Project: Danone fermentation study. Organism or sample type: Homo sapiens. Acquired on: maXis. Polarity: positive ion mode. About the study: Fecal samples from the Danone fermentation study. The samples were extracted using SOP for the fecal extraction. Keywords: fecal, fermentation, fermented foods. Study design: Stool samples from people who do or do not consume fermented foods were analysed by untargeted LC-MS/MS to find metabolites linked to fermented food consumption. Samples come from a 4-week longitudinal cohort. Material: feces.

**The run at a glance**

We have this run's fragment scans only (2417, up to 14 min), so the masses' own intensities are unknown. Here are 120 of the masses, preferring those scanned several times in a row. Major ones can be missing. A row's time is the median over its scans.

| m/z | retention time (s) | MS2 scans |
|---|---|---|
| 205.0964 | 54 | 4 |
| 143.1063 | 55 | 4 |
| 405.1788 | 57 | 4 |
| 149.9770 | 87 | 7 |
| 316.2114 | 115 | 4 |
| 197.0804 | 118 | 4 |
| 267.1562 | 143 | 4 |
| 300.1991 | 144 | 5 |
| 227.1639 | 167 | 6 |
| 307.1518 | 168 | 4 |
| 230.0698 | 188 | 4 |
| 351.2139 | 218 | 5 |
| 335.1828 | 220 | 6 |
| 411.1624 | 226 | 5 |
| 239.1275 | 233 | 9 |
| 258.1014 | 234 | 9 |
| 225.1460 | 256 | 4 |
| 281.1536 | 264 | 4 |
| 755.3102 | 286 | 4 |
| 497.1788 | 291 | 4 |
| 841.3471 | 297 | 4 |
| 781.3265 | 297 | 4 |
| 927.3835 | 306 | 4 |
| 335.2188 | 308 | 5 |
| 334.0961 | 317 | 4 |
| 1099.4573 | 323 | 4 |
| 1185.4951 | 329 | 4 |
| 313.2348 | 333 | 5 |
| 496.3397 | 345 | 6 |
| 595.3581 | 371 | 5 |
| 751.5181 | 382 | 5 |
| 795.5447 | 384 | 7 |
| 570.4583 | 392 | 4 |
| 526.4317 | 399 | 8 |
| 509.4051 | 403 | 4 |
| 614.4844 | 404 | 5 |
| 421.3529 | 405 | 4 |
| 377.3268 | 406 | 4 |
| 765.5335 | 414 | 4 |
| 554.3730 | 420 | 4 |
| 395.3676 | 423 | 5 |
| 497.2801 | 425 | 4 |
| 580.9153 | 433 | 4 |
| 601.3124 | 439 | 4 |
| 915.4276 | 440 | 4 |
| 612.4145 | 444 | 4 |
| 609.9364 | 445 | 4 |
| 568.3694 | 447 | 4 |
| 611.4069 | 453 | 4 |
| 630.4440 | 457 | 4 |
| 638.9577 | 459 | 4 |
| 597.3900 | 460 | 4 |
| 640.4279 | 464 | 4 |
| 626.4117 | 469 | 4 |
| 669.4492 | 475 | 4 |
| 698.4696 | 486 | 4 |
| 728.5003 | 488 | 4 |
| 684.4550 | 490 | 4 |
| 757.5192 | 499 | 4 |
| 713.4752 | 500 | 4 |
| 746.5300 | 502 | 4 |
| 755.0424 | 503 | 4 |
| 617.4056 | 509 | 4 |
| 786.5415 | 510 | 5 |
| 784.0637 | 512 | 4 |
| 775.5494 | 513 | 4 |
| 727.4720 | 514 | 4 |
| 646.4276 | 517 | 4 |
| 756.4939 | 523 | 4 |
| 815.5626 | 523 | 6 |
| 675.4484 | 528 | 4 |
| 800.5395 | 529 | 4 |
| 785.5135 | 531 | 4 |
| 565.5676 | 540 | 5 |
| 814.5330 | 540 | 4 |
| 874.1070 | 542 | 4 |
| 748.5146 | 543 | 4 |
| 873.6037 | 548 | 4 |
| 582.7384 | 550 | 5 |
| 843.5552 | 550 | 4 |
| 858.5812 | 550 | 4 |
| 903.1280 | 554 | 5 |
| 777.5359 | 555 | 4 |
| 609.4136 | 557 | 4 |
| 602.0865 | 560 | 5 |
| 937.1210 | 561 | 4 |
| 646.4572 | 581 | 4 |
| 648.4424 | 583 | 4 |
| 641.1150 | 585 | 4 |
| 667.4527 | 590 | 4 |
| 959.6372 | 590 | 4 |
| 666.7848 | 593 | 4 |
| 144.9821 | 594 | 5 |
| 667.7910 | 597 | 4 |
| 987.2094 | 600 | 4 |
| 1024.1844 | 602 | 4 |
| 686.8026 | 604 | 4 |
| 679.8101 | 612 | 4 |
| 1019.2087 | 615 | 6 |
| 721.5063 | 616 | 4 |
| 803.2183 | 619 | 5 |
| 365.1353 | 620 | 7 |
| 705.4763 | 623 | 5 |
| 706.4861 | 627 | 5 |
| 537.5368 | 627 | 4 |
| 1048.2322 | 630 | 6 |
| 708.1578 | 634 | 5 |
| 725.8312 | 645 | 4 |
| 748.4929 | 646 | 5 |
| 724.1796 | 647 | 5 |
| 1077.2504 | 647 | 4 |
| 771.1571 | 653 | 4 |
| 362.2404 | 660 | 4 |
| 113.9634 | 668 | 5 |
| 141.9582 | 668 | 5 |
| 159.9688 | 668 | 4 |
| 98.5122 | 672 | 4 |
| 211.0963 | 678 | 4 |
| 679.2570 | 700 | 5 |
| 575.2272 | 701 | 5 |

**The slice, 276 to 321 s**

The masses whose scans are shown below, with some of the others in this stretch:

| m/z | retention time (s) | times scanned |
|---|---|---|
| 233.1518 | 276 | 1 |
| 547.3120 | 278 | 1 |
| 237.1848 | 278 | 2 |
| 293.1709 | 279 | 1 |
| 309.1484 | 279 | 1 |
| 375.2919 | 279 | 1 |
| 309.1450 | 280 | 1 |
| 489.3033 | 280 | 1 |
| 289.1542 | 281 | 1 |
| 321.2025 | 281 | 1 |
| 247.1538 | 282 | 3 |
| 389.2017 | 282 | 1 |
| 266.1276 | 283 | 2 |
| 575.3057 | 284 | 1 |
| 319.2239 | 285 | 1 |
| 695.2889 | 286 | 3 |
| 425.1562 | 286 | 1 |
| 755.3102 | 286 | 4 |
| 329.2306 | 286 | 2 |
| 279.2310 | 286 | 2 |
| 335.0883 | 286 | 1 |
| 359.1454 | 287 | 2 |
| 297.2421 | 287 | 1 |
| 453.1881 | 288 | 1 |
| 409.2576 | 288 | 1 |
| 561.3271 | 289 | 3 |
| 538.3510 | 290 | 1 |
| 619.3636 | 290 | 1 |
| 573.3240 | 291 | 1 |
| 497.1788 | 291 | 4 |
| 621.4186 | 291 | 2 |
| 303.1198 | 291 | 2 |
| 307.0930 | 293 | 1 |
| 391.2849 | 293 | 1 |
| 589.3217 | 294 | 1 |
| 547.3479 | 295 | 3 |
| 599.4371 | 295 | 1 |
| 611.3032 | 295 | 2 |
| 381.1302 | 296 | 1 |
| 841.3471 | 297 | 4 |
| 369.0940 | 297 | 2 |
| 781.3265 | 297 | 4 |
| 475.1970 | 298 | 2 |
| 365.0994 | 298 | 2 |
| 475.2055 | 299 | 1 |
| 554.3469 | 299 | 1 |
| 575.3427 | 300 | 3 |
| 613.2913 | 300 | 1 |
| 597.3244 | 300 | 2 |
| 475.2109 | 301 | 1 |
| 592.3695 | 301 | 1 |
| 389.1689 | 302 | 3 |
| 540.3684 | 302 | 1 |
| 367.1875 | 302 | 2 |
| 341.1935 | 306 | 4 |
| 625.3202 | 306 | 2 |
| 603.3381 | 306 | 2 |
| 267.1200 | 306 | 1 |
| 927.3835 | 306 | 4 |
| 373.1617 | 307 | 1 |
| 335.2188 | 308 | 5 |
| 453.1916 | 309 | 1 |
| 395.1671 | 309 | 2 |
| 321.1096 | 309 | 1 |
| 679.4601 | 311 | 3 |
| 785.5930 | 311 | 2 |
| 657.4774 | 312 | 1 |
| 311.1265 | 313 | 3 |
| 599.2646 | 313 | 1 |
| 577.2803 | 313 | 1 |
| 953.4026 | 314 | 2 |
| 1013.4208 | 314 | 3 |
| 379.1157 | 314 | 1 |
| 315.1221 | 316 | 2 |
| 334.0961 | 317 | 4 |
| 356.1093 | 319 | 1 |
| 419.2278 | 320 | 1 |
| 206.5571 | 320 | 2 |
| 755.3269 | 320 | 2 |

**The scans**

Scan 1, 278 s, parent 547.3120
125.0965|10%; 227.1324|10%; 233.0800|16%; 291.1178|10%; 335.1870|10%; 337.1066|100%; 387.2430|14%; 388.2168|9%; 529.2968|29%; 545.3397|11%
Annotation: By mass alone: 125.0965 C8H13O+. No formula scored well. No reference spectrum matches.

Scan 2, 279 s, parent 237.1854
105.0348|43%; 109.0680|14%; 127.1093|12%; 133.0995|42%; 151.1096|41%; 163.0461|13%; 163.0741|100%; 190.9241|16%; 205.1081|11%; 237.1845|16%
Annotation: Composition C15H25O2+; not identified further. A better scan would help confirm this. Some main peaks are unassigned, so the spectrum may be mixed.

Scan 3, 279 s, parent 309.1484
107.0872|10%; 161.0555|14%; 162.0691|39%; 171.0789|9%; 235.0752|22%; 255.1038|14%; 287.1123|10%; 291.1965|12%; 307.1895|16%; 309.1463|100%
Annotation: Ion formula probably C20H21O3+. A better scan would help confirm this.

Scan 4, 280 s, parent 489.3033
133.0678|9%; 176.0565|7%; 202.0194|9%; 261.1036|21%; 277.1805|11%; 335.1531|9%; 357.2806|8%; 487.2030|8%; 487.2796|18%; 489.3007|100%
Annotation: No formula scored well. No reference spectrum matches.

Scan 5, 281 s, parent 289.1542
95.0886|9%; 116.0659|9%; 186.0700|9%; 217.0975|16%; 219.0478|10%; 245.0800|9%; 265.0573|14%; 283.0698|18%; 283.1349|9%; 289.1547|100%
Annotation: Ion formula probably C12H27NaO4P+. Another ion of the same compound would help confirm this.

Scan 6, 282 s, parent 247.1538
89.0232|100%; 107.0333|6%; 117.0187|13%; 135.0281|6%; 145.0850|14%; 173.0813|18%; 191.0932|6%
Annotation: Likely dibutyl (s)-malate, CCCCOC(=O)CC(O)C(=O)OCCCC (C12H22O5, [M+H]+). Confidence 0.75.
Possible structures for C12H22O5 [M+H]+ (probability): dibutyl (s)-malate, CCCCOC(=O)CC(O)C(=O)OCCCC, p=75%; none of these, p=25%
Annotated peaks: 89.0232 C3H5O3+; 107.0333 C3H7O4+; 117.0187 C4H5O4+; 135.0281 C4H7O5+; 145.0850 C7H13O3+; 173.0813 C8H13O4+

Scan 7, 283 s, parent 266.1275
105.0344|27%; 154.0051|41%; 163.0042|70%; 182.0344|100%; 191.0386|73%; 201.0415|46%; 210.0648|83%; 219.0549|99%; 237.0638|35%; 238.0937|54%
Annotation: Losses from the precursor: C4H8 to 210.0648. No formula scored well. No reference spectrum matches.

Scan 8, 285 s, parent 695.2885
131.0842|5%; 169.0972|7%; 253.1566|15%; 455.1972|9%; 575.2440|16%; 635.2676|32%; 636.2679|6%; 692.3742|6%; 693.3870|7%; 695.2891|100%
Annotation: Ion formula probably C32H48NaO15+. Confidence 0.90.
Annotated peaks: 253.1566 C16H22NaO+; 575.2440 C28H40NaO11+; 635.2676 C30H44NaO13+; 695.2891 C32H48NaO15+ (precursor)

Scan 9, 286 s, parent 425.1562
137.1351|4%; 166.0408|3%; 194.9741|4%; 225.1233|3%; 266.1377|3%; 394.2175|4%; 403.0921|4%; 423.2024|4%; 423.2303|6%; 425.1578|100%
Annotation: Ion formula probably C22H26NaO7+.

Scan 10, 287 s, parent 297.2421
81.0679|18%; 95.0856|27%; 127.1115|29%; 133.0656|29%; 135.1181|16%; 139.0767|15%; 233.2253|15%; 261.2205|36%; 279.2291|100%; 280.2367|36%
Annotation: Composition C18H33O3+; not identified further. A better scan would help confirm this.

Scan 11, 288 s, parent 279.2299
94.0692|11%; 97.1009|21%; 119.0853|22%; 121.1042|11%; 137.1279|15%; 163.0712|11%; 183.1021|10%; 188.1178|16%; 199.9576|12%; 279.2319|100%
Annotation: Composition C18H31O2+; not identified further. A better scan would help confirm this.

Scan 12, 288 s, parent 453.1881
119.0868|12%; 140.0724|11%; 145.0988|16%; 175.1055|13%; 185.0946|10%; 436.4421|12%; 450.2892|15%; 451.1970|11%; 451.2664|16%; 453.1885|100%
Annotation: Ion formula probably C24H30NaO7+. Another ion of the same compound would help confirm this.

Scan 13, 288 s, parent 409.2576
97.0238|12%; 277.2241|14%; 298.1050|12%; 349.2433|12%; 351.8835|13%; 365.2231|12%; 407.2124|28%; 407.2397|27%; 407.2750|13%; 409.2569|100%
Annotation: Ion formula probably C23H37O6+.

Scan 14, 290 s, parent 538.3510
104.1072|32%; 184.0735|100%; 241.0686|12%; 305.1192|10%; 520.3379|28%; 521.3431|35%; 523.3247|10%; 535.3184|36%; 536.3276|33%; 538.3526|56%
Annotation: Probably LPC 18:1;O, C26H52NO8P, as [M+H]+. Confidence 0.75.
Annotated peaks: 104.1072 C5H14NO+; 184.0735 C5H15NO4P+; 520.3379 C26H51NO7P+; 538.3526 C26H53NO8P+ (precursor)

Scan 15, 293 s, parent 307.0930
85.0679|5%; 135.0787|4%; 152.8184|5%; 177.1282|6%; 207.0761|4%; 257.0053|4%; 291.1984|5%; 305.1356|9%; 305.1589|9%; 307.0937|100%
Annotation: Ion formula probably C17H16NaO4+. A better scan would help confirm this.

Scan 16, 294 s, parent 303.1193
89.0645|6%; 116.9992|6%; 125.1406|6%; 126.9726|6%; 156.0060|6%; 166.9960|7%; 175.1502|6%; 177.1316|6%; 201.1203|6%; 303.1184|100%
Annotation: Ion formula probably C15H20NaO5+. A better scan would help confirm this.

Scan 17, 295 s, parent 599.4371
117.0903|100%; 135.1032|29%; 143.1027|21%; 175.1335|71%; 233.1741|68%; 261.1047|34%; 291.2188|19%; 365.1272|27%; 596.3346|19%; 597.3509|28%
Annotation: [M+H]+ of C30H62O11; best candidate, uncertain: PPG (10), CC(O)COC(C)COC(C)COC(C)COC(C)COC(C)COC(C)COC(C)COC(C)COC(C)CO.

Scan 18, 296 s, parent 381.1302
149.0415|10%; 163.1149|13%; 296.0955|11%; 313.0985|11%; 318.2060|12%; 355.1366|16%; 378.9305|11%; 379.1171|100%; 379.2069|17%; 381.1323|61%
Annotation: Ion formula probably C20H22NaO6+. A better scan would help confirm this.

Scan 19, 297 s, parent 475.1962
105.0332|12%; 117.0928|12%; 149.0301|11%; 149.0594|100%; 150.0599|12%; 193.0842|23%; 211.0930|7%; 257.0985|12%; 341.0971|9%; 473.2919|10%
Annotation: Ion formula probably C25H31O9+. A better scan would help confirm this. Confidence 0.71.
Annotated peaks: 105.0332 C7H5O+; 149.0594 C9H9O2+

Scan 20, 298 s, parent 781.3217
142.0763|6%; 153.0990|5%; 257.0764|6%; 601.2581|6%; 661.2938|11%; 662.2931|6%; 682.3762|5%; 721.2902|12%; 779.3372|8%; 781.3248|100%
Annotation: Ion formula probably C36H54NaO17+. A better scan would help confirm this.

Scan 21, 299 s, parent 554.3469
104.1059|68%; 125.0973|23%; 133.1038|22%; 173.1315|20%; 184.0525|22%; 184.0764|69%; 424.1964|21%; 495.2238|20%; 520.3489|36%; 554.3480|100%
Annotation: By mass alone: 173.1315 C13H17+, 104.1059 C5H14NO+. No formula scored well. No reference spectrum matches.

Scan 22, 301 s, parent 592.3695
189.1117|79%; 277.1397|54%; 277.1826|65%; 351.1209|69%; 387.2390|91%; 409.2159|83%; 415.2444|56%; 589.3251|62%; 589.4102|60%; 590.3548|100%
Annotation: Composition C29H54NO11+; not identified further. A better scan would help confirm this.

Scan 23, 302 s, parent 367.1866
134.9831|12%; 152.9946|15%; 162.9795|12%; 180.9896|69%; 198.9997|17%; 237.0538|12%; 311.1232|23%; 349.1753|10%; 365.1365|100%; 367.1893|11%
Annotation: Ion formula probably C16H32O7P+. Confidence 0.62.
Annotated peaks: 134.9831 C3H4O4P+; 152.9946 C3H6O5P+; 162.9795 C4H4O5P+; 180.9896 C4H6O6P+; 198.9997 C4H8O7P+; 311.1232 C12H24O7P+; 349.1753 C16H30O6P+; 367.1893 C16H32O7P+ (precursor)

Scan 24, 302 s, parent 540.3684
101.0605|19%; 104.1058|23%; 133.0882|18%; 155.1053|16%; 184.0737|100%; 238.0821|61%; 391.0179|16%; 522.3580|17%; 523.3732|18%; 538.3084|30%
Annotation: Losses from the precursor: H2O to 522.3580. By mass alone: 101.0605 C5H9O2+. No formula scored well. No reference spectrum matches.

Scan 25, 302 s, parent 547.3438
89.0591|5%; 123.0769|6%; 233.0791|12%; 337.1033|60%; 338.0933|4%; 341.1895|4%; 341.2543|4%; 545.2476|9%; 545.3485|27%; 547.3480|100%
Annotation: Ion formula probably C28H51O10+. A better scan would help confirm this.

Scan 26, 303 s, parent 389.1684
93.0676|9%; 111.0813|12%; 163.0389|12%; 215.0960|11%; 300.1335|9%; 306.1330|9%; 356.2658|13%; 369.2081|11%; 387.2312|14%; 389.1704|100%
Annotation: Ion formula probably C16H31NaO7P+. Another ion of the same compound would help confirm this.

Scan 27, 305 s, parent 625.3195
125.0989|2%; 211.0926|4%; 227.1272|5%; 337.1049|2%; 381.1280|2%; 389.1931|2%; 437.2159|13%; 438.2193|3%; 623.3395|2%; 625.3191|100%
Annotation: Ion formula probably C30H50NaO12+. A better scan would help confirm this. Confidence 0.80.
Possible structures for C30H50O12 [M+Na]+ (probability): CC(CC(=O)O)OC1OC(COC(=O)C(C)(C)C)C(OC(=O)C(C)(C)C)C(OC(=O)C(C)(C)C)C1OC(=O)C(C)(C)C, p=14%; none of these, p=86%
Annotated peaks: 211.0926 C9H16NaO4+; 227.1272 C12H19O4+; 389.1931 C20H30NaO6+; 625.3191 C30H50NaO12+ (precursor)

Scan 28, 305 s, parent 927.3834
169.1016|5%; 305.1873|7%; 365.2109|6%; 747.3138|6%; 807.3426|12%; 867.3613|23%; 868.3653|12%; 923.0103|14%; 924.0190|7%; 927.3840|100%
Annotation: Losses from the precursor: C2H4O2 to 867.3613. By mass alone: 169.1016 C13H13+. No formula scored well. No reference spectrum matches.

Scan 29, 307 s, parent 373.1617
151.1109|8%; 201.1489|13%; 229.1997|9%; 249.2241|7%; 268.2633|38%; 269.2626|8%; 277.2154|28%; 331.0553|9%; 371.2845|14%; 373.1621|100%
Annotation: Ion formula probably C19H26NaO6+. A better scan would help confirm this.

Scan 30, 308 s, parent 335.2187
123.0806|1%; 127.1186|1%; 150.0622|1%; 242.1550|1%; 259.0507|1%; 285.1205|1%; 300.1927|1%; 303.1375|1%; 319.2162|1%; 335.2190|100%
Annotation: Ion formula probably C18H32NaO4+. A better scan would help confirm this.

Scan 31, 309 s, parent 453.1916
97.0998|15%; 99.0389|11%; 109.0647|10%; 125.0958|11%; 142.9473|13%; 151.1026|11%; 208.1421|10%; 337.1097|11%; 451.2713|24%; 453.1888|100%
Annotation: By mass alone: 109.0647 C7H9O+. No formula scored well. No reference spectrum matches.

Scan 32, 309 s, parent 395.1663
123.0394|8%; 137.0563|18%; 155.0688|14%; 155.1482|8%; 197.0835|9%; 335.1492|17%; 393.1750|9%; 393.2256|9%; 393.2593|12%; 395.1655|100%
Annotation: Ion formula probably C18H28NaO8+.

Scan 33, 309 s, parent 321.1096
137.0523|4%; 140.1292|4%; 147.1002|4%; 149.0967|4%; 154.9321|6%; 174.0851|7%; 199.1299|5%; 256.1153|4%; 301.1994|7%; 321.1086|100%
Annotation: Ion formula probably C18H18NaO4+. A better scan would help confirm this.

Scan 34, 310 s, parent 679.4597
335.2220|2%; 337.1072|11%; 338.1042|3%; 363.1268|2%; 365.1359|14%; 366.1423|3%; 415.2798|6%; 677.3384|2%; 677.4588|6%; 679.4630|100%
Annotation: Ion formula probably C33H68NaO12+. Another ion of the same compound would help confirm this.

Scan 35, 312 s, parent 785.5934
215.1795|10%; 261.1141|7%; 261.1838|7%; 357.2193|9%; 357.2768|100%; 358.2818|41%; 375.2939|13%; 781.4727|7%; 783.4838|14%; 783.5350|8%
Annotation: Composition C48H81O8+; not identified further. Confidence 0.99.
Annotated peaks: 215.1795 C16H23+; 261.1838 C17H25O2+; 357.2193 C26H29O+; 357.2768 C24H37O2+

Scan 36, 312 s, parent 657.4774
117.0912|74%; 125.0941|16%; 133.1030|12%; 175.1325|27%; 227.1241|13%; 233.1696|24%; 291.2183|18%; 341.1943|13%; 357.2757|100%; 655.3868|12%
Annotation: Ion formula probably C33H69O12+. A better scan would help confirm this.

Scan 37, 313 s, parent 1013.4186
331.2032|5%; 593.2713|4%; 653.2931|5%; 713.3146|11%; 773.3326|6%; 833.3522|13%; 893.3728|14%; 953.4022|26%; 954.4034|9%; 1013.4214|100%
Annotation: Ion formula probably C46H70NaO23+. A better scan would help confirm this. Confidence 0.79.
Annotated peaks: 331.2032 C22H28NaO+; 593.2713 C32H42NaO9+; 653.2931 C34H46NaO11+; 713.3146 C36H50NaO13+; 773.3326 C38H54NaO15+; 833.3522 C40H58NaO17+; 893.3728 C42H62NaO19+; 1013.4214 C46H70NaO23+ (precursor)

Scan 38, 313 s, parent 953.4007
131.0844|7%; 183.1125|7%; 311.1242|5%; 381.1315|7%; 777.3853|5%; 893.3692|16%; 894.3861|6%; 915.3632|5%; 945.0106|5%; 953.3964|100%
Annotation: Ion formula probably C44H66NaO21+. A better scan would help confirm this.

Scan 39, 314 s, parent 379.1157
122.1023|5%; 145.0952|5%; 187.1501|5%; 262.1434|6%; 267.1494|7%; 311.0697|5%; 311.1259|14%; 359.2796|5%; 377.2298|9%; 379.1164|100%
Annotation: Ion formula probably C20H20NaO6+.

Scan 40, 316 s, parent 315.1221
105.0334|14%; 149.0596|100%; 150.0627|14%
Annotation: [M+H]+ of C18H18O5; best candidate, uncertain: Diethylene glycol dibenzoate, O=C(OCCOCCOC(=O)c1ccccc1)c1ccccc1. Confidence 0.62.
Possible structures for C18H18O5 [M+H]+ (probability): Diethylene glycol dibenzoate, O=C(OCCOCCOC(=O)c1ccccc1)c1ccccc1, p=62%; none of these, p=38%
Annotated peaks: 105.0334 C7H5O+; 149.0596 C9H9O2+

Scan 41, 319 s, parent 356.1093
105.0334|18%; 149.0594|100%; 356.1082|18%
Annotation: Tentative formulas, best first: C14H18N3O8+, score 0.31. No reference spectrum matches.

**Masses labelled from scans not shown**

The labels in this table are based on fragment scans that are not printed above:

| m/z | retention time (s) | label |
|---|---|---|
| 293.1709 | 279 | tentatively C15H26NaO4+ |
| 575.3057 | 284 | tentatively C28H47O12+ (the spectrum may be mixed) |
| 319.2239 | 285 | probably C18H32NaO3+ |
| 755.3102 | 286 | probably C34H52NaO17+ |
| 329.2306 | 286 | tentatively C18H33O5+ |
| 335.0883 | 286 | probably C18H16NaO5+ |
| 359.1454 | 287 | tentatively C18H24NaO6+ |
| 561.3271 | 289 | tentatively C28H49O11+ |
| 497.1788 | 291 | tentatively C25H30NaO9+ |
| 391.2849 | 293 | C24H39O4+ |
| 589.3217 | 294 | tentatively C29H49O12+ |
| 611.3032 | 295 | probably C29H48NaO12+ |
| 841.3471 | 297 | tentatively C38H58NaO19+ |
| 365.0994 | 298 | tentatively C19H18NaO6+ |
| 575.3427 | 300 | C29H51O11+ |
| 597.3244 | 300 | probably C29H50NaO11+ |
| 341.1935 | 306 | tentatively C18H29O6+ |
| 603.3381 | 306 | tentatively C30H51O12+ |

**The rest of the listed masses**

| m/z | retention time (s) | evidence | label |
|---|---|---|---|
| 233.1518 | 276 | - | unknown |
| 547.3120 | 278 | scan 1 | unknown |
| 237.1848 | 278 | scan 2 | probably C15H25O2+ (the spectrum may be mixed) |
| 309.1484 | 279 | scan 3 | tentatively C20H21O3+ |
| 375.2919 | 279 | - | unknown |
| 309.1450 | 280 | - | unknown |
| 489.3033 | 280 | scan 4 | unknown |
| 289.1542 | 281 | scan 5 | tentatively C12H27NaO4P+ |
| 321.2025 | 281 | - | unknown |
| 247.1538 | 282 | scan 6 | likely dibutyl (s)-malate, C12H22O5 [M+H]+, usually a lab contaminant |
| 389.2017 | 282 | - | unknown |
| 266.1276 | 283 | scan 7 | unknown |
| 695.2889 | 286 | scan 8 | tentatively C32H48NaO15+ |
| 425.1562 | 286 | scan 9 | tentatively C22H26NaO7+ |
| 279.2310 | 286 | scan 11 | probably C18H31O2+ |
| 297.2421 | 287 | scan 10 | probably C18H33O3+ |
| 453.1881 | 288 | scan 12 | tentatively C24H30NaO7+ |
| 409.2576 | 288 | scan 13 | tentatively C23H37O6+ |
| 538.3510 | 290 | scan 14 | likely LPC 18:1;O, C26H52NO8P [M+H]+ |
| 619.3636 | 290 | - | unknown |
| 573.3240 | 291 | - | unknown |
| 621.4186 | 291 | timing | probably [M+Na]+ of the molecule that gives 599.4371 (tentatively PPG (10)), usually a lab contaminant |
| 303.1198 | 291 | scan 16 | tentatively C15H20NaO5+ |
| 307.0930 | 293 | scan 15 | tentatively C17H16NaO4+ |
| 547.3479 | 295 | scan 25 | tentatively C28H51O10+ |
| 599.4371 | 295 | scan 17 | tentatively PPG (10), C30H62O11 [M+H]+, usually a lab contaminant |
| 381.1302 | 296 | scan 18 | tentatively C20H22NaO6+ |
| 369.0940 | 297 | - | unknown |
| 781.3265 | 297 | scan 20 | tentatively C36H54NaO17+ |
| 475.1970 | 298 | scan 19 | tentatively C25H31O9+ |
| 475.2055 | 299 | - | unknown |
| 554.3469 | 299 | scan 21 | unknown |
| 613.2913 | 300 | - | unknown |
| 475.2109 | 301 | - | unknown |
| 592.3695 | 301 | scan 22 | probably C29H54NO11+ |
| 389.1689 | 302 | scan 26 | tentatively C16H31NaO7P+ |
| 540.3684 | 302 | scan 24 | unknown |
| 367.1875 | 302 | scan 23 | tentatively C16H32O7P+ |
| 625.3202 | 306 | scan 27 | tentatively C30H50NaO12+ |
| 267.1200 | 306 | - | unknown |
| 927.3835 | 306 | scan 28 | unknown |
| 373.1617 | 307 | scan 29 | tentatively C19H26NaO6+ |
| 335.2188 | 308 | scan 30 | tentatively C18H32NaO4+ |
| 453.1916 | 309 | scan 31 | unknown |
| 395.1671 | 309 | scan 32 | tentatively C18H28NaO8+ |
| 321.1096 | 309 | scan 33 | tentatively C18H18NaO4+ |
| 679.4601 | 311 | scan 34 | tentatively C33H68NaO12+ |
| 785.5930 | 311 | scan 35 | C48H81O8+ |
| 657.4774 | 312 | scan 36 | tentatively C33H69O12+ |
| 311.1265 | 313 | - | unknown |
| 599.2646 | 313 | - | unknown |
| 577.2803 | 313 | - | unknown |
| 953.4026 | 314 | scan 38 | tentatively C44H66NaO21+ |
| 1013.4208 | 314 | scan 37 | tentatively C46H70NaO23+ |
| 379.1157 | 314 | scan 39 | tentatively C20H20NaO6+ |
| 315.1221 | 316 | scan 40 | tentatively Diethylene glycol dibenzoate, C18H18O5 [M+H]+, usually a lab contaminant |
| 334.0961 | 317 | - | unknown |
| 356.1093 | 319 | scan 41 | unknown |
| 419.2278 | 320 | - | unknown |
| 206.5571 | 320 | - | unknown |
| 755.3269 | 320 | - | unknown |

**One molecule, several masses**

- At 295 s, 2 masses probably come from one molecule, tentatively PPG (10) (C30H62O11), usually a lab contaminant: 599.4371 [M+H]+ and 621.4186 [M+Na]+.